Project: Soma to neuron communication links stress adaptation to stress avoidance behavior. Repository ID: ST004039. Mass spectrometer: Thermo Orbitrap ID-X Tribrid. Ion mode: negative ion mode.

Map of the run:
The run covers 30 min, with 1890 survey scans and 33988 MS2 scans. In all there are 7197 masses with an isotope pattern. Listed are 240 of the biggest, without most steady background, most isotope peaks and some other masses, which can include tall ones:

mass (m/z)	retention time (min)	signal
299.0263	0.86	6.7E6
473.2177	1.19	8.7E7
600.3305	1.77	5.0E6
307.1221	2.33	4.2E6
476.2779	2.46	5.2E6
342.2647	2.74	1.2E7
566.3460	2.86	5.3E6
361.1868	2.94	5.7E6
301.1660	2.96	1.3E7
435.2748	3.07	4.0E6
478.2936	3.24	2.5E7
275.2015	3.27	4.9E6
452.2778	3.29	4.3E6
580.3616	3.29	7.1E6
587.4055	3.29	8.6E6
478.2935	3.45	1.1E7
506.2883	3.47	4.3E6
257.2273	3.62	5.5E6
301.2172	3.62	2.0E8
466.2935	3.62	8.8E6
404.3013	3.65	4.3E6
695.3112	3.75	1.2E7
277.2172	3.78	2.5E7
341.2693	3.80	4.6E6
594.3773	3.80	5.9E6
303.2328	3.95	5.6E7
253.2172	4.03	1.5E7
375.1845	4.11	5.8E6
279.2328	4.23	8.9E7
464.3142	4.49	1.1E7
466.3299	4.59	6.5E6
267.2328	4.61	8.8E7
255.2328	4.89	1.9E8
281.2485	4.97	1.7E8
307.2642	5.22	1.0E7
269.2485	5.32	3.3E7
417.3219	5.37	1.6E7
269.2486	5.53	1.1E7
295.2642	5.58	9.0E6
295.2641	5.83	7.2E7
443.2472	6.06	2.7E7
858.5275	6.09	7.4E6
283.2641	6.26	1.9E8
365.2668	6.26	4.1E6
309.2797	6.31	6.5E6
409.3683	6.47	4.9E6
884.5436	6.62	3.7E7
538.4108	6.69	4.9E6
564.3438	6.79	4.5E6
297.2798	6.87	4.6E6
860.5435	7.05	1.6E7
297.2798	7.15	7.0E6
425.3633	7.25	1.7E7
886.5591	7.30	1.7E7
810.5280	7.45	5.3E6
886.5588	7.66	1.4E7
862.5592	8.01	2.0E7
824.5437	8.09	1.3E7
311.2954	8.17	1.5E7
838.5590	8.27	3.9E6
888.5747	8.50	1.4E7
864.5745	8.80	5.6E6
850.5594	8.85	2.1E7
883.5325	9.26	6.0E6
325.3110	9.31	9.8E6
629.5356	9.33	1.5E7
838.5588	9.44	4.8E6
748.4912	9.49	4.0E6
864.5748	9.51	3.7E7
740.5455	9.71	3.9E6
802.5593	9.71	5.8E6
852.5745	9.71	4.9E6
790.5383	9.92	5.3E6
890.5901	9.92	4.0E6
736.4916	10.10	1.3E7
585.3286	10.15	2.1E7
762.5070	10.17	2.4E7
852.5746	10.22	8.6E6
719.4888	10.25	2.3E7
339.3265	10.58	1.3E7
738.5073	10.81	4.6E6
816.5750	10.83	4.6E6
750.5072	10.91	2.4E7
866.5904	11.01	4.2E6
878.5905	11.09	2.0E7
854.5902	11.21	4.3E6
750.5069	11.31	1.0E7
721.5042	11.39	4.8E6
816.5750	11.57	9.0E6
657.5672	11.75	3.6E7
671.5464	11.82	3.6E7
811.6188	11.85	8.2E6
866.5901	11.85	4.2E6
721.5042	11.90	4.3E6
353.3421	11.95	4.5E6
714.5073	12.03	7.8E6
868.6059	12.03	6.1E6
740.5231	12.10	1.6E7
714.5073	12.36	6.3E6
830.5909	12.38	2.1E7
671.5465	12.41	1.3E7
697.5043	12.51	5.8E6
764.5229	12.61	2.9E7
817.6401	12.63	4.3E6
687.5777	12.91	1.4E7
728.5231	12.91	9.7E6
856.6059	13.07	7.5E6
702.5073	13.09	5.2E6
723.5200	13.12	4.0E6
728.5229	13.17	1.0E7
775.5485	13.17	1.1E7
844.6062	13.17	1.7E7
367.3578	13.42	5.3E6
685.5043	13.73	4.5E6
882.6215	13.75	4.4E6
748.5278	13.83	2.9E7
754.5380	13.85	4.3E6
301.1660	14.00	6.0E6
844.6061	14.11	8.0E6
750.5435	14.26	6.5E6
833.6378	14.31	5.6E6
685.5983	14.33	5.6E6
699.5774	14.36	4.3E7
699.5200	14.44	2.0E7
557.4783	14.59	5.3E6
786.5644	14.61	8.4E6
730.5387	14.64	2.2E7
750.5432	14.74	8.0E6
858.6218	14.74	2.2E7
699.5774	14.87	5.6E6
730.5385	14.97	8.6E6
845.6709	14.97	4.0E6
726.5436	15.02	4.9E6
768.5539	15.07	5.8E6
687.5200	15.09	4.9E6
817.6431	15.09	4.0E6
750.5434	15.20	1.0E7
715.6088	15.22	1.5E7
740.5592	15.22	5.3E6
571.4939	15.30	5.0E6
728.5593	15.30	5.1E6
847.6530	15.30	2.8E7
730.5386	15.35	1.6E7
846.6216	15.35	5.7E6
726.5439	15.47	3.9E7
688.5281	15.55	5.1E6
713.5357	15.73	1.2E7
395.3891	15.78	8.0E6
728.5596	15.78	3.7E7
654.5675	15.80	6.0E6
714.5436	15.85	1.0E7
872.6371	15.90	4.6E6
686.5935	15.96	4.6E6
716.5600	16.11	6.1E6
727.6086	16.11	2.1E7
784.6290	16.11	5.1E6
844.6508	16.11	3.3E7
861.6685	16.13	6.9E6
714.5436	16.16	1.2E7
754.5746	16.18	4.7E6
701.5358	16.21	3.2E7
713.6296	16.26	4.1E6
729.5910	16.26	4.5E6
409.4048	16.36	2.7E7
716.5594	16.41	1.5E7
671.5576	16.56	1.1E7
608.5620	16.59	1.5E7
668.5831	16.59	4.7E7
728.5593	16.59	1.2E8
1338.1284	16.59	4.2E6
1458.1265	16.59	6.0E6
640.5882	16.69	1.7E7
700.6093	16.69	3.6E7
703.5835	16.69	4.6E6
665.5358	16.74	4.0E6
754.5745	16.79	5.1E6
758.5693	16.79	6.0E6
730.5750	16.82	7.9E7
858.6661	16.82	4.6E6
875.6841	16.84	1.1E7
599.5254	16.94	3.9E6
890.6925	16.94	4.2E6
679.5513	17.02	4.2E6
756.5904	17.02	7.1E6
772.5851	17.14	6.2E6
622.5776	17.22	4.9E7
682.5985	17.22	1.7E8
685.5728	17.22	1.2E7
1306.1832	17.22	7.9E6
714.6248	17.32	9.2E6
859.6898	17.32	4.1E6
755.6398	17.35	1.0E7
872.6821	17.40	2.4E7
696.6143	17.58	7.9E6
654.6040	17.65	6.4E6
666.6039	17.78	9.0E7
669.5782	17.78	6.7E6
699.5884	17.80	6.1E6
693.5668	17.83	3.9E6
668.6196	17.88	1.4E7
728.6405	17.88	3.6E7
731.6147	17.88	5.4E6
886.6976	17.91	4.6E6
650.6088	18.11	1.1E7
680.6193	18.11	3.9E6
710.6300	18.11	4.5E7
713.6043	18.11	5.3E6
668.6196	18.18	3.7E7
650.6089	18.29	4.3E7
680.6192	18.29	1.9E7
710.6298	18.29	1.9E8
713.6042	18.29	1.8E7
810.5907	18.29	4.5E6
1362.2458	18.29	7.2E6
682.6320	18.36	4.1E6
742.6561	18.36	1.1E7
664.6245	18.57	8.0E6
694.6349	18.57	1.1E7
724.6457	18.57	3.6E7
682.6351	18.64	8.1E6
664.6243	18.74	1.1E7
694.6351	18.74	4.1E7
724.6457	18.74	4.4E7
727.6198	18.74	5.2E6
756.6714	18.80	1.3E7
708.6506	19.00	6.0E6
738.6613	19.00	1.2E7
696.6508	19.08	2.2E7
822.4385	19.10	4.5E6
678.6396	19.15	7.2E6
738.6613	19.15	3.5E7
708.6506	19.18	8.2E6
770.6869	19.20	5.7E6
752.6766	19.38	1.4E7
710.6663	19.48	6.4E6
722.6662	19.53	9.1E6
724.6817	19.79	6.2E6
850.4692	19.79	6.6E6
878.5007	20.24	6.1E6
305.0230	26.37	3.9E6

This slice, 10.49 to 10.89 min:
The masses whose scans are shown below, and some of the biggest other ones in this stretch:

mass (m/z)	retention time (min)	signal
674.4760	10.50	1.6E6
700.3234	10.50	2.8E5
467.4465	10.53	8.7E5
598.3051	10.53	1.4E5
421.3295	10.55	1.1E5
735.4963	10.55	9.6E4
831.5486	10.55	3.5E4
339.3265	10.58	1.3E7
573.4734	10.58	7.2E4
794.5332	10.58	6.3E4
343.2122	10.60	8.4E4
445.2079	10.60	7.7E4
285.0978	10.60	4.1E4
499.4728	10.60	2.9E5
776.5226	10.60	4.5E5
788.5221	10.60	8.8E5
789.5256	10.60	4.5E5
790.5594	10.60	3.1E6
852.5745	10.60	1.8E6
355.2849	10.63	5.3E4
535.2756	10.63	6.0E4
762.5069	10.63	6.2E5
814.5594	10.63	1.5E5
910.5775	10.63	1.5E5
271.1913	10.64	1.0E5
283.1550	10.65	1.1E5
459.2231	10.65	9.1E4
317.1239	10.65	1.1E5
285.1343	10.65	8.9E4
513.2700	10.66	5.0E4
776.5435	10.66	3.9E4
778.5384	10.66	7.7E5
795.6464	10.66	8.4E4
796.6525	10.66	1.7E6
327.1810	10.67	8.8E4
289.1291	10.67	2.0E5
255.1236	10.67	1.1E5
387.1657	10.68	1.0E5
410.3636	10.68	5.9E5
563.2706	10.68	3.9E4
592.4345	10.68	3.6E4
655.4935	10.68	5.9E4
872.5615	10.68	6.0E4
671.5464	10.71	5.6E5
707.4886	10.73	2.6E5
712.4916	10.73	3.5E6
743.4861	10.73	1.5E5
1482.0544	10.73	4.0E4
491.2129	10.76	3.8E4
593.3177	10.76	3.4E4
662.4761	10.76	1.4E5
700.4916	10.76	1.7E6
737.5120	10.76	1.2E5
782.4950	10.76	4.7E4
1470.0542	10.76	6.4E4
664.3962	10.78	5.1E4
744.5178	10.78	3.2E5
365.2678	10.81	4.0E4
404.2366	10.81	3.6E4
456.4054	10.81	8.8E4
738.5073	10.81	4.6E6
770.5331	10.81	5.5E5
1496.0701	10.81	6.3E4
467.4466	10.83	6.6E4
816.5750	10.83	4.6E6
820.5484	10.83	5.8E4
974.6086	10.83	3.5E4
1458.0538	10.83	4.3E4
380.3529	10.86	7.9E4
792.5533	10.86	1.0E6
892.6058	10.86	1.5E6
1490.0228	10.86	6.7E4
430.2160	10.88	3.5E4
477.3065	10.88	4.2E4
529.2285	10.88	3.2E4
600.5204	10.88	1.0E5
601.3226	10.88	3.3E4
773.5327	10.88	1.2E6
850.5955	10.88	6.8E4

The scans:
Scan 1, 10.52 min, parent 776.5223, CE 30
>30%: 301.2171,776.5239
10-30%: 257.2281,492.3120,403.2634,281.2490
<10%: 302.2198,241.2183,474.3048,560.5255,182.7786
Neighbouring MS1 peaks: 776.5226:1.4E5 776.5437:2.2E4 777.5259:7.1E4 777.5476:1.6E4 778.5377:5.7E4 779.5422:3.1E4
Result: Likely formula C44H76NO8P ([M-H]-, ion C44H75NO8P-). Estimated probability 0.98. Likely class: Glycerophospholipids.
Annotated peaks: 257.2281 = C19H29-; 281.2490 = C18H33O2-; 301.2171 = C20H29O2-; 403.2634 = C28H35O2-; 776.5239 = C44H75NO8P- (precursor)

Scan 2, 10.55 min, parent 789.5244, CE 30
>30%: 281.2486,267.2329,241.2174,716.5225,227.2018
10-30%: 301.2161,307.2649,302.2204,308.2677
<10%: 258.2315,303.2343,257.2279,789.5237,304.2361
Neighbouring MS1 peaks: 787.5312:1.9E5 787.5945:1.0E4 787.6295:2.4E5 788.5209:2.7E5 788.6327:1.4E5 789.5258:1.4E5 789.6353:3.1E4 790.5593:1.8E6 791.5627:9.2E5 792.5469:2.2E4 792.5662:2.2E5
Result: Likely the lipid PE 40:7 (C45H76NO8P, [M-H]-). What was isolated is the M+1 isotope of that ion. Estimated probability 0.86.

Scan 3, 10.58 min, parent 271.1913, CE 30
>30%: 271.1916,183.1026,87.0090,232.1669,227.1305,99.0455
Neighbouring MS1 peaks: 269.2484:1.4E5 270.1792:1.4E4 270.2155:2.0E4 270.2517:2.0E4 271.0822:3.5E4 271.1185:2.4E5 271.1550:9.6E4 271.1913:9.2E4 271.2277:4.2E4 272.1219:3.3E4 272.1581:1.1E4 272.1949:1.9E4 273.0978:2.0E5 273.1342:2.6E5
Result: Ion formula probably C15H27O4-. Estimated probability 0.85. The spectrum may be mixed.
Annotated peaks: 87.0090 = C3H3O3- loss of C12H24O; 99.0455 = C5H7O2- loss of C10H20O2; 183.1026 = C10H15O3- loss of C5H12O; 271.1916 = C15H27O4- (precursor)

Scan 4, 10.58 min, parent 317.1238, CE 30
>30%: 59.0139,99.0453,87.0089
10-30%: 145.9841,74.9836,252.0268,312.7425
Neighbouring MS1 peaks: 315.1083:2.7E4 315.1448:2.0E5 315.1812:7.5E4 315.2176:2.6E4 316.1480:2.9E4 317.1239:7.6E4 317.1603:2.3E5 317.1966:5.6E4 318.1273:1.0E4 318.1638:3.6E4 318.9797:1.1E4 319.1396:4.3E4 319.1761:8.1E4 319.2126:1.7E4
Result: Ion formula probably C14H21O8-. Estimated probability 0.76. The spectrum may be mixed.
Annotated peaks: 59.0139 = C2H3O2-; 87.0089 = C3H3O3-; 99.0453 = C5H7O2-

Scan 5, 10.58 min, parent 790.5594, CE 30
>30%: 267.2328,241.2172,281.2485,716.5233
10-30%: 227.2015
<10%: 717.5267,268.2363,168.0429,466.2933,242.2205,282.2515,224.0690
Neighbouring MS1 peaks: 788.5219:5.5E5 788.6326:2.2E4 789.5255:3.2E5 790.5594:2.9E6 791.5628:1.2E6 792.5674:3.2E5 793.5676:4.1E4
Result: [M+CH3COO]- of PC 15:0_17:1, C40H78NO8P (rule-based lipid annotation). Double-bond positions are not determined.
Annotated peaks: 168.0429 = C4H11NO4P-; 224.0690 = C7H15NO5P-; 227.2015 = C14H27O2-; 241.2172 = C15H29O2-; 267.2328 = C17H31O2-; 281.2485 = C18H33O2-; 466.2933 = C22H45NO7P-; 716.5233 = C39H75NO8P- loss of C3H6O2

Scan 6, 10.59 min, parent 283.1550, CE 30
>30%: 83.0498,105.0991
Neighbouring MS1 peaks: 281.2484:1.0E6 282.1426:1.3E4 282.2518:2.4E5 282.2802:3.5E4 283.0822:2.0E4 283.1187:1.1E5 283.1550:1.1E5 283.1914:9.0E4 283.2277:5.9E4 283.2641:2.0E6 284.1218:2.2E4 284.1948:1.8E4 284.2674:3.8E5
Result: Ion formula C15H23O5-; adduct and structure open. A better scan would help confirm this. Estimated probability 0.98. The spectrum may be mixed.
Annotated peaks: 83.0498 = C5H7O-

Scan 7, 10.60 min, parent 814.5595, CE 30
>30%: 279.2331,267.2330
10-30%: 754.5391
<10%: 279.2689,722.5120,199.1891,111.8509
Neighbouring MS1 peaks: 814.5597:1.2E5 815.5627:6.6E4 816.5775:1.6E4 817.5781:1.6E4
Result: phosphatidylcholine; PC 17:1_18:2; C43H80NO8P; [M+HCOO]-.
Annotated peaks: 267.2330 = C17H31O2-; 279.2331 = C18H31O2-; 279.2689 = C19H35O-; 722.5120 = C41H73NO7P- loss of C3H8O3; 754.5391 = C42H77NO8P- loss of C2H4O2

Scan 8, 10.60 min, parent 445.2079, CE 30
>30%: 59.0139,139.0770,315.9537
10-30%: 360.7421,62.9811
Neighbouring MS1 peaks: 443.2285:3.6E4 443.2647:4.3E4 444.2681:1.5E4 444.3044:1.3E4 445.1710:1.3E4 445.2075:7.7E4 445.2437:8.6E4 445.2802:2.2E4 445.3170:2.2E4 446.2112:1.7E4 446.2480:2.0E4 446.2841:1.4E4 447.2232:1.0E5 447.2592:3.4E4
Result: Ion formula probably C21H33O10-. A better scan would help confirm this. Estimated probability 0.87. The spectrum may be mixed.
Annotated peaks: 59.0139 = C2H3O2-; 139.0770 = C8H11O2-

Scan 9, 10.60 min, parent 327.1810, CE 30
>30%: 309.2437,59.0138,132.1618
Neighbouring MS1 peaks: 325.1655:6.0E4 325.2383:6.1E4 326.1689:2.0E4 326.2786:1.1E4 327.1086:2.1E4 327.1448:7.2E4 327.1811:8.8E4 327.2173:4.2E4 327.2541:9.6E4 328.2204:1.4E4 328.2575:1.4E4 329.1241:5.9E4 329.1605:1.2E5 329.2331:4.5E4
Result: Ion formula probably C17H27O6-. The spectrum may be mixed.

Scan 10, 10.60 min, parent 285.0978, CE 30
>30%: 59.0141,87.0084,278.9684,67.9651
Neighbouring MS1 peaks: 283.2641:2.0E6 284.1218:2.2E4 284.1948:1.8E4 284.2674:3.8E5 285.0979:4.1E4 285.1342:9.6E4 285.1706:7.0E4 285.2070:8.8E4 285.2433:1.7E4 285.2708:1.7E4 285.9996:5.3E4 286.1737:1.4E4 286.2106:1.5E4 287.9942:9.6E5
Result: Ion formula C13H17O7-; adduct and structure open. Estimated probability 0.97.
Annotated peaks: 59.0141 = C2H3O2-; 87.0084 = C3H3O3- loss of C10H14O4

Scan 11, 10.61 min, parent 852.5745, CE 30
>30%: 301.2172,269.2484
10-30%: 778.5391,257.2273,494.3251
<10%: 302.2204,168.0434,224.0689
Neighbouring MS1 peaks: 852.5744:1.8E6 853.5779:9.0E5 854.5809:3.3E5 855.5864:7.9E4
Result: PC 17:0_20:5, C45H80NO8P, [M+CH3COO]-; phosphatidylcholine by its class-specific fragments.
Annotated peaks: 168.0434 = C4H11NO4P-; 224.0689 = C7H15NO5P-; 257.2273 = C19H29-; 269.2484 = C17H33O2-; 301.2172 = C20H29O2-; 494.3251 = C24H49NO7P-; 778.5391 = C44H77NO8P- loss of C3H6O2

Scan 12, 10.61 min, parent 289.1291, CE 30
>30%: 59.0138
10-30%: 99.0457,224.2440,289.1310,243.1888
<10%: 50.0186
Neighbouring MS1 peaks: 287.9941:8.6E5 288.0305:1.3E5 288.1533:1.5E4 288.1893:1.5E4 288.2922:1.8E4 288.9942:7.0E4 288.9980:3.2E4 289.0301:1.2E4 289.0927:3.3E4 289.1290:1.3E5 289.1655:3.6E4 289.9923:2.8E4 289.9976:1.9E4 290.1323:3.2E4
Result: Ion formula probably C13H21O7-. Estimated probability 0.86. The spectrum may be mixed.
Annotated peaks: 59.0138 = C2H3O2-; 99.0457 = C5H7O2- loss of C8H14O5; 289.1310 = C13H21O7- (precursor)

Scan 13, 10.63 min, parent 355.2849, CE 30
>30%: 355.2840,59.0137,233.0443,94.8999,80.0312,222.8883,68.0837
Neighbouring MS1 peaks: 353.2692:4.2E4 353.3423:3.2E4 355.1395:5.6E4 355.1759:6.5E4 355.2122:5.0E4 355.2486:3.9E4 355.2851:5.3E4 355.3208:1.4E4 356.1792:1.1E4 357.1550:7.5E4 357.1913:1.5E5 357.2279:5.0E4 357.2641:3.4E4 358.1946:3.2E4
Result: Ion formula probably C21H39O4-. Some main peaks are unassigned, so the spectrum may be mixed. The spectrum may be mixed.

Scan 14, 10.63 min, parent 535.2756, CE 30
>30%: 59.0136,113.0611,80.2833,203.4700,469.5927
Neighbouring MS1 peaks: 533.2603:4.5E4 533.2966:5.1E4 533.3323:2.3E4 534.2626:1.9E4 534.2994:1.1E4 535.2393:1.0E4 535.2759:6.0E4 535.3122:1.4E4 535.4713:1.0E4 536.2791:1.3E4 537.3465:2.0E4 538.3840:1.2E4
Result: Ion formula probably C25H43O12-. Another ion of the same compound would help confirm this. Some main peaks are unassigned, so the spectrum may be mixed.

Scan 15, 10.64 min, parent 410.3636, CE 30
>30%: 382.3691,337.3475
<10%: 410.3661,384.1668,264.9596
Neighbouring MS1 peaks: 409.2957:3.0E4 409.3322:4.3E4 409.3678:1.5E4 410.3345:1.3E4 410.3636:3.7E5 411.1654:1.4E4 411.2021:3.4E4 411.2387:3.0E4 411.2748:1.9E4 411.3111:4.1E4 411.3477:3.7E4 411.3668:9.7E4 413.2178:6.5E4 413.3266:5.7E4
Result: Ion formula C25H48NO3-; adduct and structure open. Estimated probability 0.95. Likely class: Fatty Acyls.
Annotated peaks: 337.3475 = C23H45O- loss of C2H3NO2; 382.3691 = C24H48NO2- loss of CO; 410.3661 = C25H48NO3- (precursor)

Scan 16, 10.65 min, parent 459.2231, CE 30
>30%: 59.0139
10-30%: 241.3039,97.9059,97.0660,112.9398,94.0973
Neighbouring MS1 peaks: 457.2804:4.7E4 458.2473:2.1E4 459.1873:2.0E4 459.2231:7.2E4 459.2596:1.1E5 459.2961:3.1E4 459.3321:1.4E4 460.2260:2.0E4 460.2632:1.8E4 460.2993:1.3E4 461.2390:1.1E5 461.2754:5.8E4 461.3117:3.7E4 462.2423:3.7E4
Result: Ion formula C22H35O10-; adduct and structure open. A better scan would help confirm this. Estimated probability 0.91. The spectrum may be mixed.
Annotated peaks: 59.0139 = C2H3O2-; 97.0660 = C6H9O-

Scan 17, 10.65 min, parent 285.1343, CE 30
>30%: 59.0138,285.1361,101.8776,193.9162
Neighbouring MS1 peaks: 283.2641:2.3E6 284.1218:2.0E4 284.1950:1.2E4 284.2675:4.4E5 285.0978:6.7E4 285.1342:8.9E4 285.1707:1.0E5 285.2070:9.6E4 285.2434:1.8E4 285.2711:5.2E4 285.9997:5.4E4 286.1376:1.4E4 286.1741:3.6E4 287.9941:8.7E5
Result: Ion formula probably C14H21O6-. A better scan would help confirm this. Estimated probability 0.88. The spectrum may be mixed.
Annotated peaks: 59.0138 = C2H3O2-; 285.1361 = C14H21O6- (precursor)

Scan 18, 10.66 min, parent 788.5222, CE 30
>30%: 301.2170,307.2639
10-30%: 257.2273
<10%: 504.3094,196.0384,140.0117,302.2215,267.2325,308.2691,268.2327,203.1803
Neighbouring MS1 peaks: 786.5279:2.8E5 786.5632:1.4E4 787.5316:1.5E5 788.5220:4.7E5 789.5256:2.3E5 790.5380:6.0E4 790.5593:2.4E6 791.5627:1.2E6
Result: Lipid: PE 20:2_20:5 (C45H76NO8P, [M-H]-).
Annotated peaks: 140.0117 = C2H7NO4P-; 196.0384 = C5H11NO5P-; 203.1803 = C15H23-; 257.2273 = C19H29-; 267.2325 = C17H31O2-; 301.2170 = C20H29O2-; 307.2639 = C20H35O2-; 504.3094 = C25H47NO7P-

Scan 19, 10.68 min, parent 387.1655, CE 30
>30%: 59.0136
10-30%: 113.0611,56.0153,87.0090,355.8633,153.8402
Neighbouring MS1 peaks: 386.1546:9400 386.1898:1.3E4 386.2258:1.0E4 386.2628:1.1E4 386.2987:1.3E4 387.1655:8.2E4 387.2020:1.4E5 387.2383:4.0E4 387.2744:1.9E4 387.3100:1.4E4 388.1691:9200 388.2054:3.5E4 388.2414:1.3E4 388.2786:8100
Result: Ion formula C18H27O9-; adduct and structure open. Estimated probability 0.98.
Annotated peaks: 59.0136 = C2H3O2-; 87.0090 = C3H3O3-; 113.0611 = C6H9O2-

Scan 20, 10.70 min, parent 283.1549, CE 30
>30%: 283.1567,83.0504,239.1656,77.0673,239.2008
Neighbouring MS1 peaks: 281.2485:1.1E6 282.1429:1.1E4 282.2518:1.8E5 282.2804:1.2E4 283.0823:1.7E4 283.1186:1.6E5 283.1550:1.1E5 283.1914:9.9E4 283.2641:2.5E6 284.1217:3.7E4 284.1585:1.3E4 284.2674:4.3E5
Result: Ion formula C15H23O5-; adduct and structure open. Estimated probability 0.92.
Annotated peaks: 83.0504 = C5H7O-; 239.1656 = C14H23O3- loss of CO2; 283.1567 = C15H23O5- (precursor)

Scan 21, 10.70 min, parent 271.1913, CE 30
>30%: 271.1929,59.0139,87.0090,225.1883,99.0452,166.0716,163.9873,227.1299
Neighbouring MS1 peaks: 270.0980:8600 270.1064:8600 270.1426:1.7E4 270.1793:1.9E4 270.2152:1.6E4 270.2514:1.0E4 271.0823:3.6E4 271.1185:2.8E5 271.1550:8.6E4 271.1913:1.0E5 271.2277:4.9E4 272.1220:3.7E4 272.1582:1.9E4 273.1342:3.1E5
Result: Ion formula C15H27O4-; adduct and structure open. Estimated probability 0.94.
Annotated peaks: 59.0139 = C2H3O2-; 87.0090 = C3H3O3- loss of C12H24O; 99.0452 = C5H7O2- loss of C10H20O2; 271.1929 = C15H27O4- (precursor)

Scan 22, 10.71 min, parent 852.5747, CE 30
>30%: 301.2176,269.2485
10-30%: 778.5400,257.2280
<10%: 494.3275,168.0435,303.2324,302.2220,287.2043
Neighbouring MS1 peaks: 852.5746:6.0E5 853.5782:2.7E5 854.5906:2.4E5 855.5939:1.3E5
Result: The fragments point to phosphatidylcholine: PC 17:0_20:5, C45H80NO8P, [M+CH3COO]-.
Annotated peaks: 168.0435 = C4H11NO4P-; 257.2280 = C19H29-; 269.2485 = C17H33O2-; 301.2176 = C20H29O2-; 303.2324 = C20H31O2-; 778.5400 = C44H77NO8P- loss of C3H6O2

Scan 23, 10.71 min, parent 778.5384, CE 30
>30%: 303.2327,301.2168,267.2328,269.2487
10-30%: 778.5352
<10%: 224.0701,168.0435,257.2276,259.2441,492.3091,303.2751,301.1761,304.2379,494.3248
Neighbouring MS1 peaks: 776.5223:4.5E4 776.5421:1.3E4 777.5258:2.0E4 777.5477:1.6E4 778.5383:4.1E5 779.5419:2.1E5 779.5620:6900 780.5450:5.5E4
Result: Ion formula C44H77NO8P-; adduct and structure open. Estimated probability 0.99. Likely class: Glycerophospholipids.
Annotated peaks: 168.0435 = C4H11NO4P-; 224.0701 = C7H15NO5P-; 257.2276 = C19H29-; 267.2328 = C17H31O2-; 269.2487 = C17H33O2-; 301.2168 = C20H29O2-; 303.2327 = C20H31O2-; 492.3091 = C24H47NO7P-; 494.3248 = C24H49NO7P-; 778.5352 = C44H77NO8P- (precursor)

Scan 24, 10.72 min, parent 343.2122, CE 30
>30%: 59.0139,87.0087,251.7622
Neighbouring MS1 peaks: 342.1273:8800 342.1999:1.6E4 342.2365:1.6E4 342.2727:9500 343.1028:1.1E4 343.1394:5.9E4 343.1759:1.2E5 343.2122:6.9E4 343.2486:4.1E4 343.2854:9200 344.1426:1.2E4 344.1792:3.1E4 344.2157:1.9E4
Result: Ion formula C18H31O6-; adduct and structure open. Estimated probability 0.98.
Annotated peaks: 59.0139 = C2H3O2-; 87.0087 = C3H3O3-

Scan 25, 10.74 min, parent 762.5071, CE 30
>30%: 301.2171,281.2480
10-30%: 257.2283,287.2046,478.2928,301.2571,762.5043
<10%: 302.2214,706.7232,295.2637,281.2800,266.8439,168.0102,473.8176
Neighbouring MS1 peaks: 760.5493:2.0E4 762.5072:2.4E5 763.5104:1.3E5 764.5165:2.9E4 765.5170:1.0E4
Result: Likely formula C43H74NO8P ([M-H]-, ion C43H73NO8P-). Estimated probability 0.97. Likely class: Glycerophospholipids.
Annotated peaks: 257.2283 = C19H29-; 281.2480 = C18H33O2-; 295.2637 = C19H35O2-; 301.2171 = C20H29O2-; 478.2928 = C23H45NO7P-; 762.5043 = C43H73NO8P- (precursor)

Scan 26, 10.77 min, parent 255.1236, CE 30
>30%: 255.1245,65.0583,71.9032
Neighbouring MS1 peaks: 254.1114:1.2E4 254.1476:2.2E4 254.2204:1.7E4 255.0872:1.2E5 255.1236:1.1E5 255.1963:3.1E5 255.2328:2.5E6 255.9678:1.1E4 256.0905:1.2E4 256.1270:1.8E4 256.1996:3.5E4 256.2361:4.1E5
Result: Ion formula probably C13H19O5-. A better scan would help confirm this. The spectrum may be mixed.

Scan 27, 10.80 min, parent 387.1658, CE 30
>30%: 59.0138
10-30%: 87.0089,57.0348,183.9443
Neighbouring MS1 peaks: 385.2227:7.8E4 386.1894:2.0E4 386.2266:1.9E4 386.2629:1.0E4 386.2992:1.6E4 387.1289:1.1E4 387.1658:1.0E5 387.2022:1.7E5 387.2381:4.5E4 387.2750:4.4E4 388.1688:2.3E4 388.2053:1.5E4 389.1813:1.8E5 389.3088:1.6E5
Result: Ion formula probably C18H27O9-. Estimated probability 0.64. The spectrum may be mixed.
Annotated peaks: 57.0348 = C3H5O-; 59.0138 = C2H3O2-; 87.0089 = C3H3O3-

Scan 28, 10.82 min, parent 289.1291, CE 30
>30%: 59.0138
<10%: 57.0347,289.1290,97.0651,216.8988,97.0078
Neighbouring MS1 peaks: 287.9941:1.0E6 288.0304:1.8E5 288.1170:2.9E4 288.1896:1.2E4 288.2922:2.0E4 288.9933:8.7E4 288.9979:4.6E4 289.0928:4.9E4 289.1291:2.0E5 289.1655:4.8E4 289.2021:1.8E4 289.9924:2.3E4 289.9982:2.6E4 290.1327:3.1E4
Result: Ion formula probably C13H21O7-. Estimated probability 0.77. The spectrum may be mixed.
Annotated peaks: 57.0347 = C3H5O-; 59.0138 = C2H3O2-; 97.0651 = C6H9O- loss of C7H12O6; 289.1290 = C13H21O7- (precursor)

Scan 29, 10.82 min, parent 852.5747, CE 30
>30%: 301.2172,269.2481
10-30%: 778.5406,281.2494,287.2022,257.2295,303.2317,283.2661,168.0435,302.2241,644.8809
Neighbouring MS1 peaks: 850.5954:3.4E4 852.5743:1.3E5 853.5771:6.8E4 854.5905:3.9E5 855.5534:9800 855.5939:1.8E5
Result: [M+CH3COO]- of PC 17:0_20:5, C45H80NO8P (rule-based lipid annotation).
Annotated peaks: 168.0435 = C4H11NO4P-; 269.2481 = C17H33O2-; 281.2494 = C18H33O2-; 287.2022 = C19H27O2-; 301.2172 = C20H29O2-; 302.2241 = C20H30O2-•; 778.5406 = C44H77NO8P- loss of C3H6O2

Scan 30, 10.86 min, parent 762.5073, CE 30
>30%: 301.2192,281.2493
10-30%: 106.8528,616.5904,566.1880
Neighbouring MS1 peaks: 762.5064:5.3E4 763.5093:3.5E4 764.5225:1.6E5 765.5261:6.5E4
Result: Ion formula C43H73NO8P-; adduct and structure open. A better scan would help confirm this.

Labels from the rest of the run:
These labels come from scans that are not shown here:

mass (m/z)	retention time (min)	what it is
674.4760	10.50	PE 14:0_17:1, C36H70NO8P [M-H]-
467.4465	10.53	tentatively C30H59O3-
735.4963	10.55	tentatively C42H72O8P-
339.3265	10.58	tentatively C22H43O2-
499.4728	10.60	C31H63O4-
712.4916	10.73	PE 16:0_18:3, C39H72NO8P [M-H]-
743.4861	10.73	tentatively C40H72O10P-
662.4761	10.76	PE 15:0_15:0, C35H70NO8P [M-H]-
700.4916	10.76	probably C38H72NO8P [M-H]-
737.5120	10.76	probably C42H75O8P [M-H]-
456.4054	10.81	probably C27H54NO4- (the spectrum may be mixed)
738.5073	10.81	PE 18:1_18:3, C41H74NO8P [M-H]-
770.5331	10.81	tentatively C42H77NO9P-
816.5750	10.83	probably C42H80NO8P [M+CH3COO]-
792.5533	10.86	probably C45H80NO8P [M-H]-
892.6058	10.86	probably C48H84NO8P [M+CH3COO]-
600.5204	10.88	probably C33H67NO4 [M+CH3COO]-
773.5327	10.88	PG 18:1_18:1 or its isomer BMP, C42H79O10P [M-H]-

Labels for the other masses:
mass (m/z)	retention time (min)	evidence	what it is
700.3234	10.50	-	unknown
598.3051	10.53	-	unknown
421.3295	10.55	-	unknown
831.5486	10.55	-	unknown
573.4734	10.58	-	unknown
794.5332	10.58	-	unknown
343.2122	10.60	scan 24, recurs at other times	C18H31O6- (perhaps background, or a peak's tail)
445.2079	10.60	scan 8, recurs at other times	tentatively C21H33O10- (the spectrum may be mixed) (perhaps background, or a peak's tail)
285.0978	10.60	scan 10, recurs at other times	C13H17O7- (perhaps background, or a peak's tail)
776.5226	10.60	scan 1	probably C44H76NO8P [M-H]-
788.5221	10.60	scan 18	PE 20:2_20:5, C45H76NO8P [M-H]-
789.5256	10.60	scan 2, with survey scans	probably an isotope peak of 788.5221
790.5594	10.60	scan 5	PC 15:0_17:1, C40H78NO8P [M+CH3COO]-
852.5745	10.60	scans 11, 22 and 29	PC 17:0_20:5, C45H80NO8P [M+CH3COO]-
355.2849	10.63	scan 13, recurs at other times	tentatively C21H39O4- (the spectrum may be mixed) (perhaps background, or a peak's tail)
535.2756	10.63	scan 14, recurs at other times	tentatively C25H43O12- (the spectrum may be mixed) (perhaps background, or a peak's tail)
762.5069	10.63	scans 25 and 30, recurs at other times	probably C43H74NO8P [M-H]- (perhaps background, or a peak's tail)
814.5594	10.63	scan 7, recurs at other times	PC 17:1_18:2, C43H80NO8P [M+HCOO]- (perhaps background, or a peak's tail)
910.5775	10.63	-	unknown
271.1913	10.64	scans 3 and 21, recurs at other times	tentatively C15H27O4- (the spectrum may be mixed) (perhaps background, or a peak's tail)
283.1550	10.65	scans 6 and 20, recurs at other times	probably C15H23O5- (the spectrum may be mixed) (perhaps background, or a peak's tail)
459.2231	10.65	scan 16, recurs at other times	probably C22H35O10- (the spectrum may be mixed) (perhaps background, or a peak's tail)
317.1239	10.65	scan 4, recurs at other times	tentatively C14H21O8- (the spectrum may be mixed) (perhaps background, or a peak's tail)
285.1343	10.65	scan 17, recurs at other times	tentatively C14H21O6- (the spectrum may be mixed) (perhaps background, or a peak's tail)
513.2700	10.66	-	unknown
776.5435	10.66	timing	probably [M+HCOO]- of the molecule that gives 790.5594 (PC 15:0_17:1)
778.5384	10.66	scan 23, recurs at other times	C44H77NO8P- (perhaps background, or a peak's tail)
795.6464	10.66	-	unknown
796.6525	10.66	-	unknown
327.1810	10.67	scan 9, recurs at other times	tentatively C17H27O6- (the spectrum may be mixed) (perhaps background, or a peak's tail)
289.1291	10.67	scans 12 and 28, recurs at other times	tentatively C13H21O7- (the spectrum may be mixed) (perhaps background, or a peak's tail)
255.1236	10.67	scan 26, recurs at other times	tentatively C13H19O5- (the spectrum may be mixed) (perhaps background, or a peak's tail)
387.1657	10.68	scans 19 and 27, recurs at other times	C18H27O9- (perhaps background, or a peak's tail)
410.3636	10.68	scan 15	C25H48NO3-
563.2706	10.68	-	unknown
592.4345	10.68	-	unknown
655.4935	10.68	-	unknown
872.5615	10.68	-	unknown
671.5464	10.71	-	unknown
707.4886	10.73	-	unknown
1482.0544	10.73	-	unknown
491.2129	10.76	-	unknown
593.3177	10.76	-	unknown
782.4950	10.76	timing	probably [M-H+CH3COONa]- of the molecule that gives 700.4916 (C38H72NO8P)
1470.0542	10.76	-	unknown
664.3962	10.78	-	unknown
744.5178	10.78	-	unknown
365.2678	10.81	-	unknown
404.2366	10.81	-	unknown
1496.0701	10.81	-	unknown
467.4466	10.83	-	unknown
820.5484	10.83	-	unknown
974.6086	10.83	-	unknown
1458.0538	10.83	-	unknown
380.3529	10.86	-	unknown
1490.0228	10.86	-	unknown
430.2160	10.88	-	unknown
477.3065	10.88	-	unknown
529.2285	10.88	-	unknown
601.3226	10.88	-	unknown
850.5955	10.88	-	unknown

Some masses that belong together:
- At 10.60 min, 2 masses probably come from one molecule, PC 15:0_17:1 (C40H78NO8P): 790.5594 [M+CH3COO]- and 776.5435 [M+HCOO]-.
- At 10.76 min, 2 masses probably come from one molecule, C38H72NO8P: 700.4916 [M-H]- and 782.4950 [M-H+CH3COONa]-.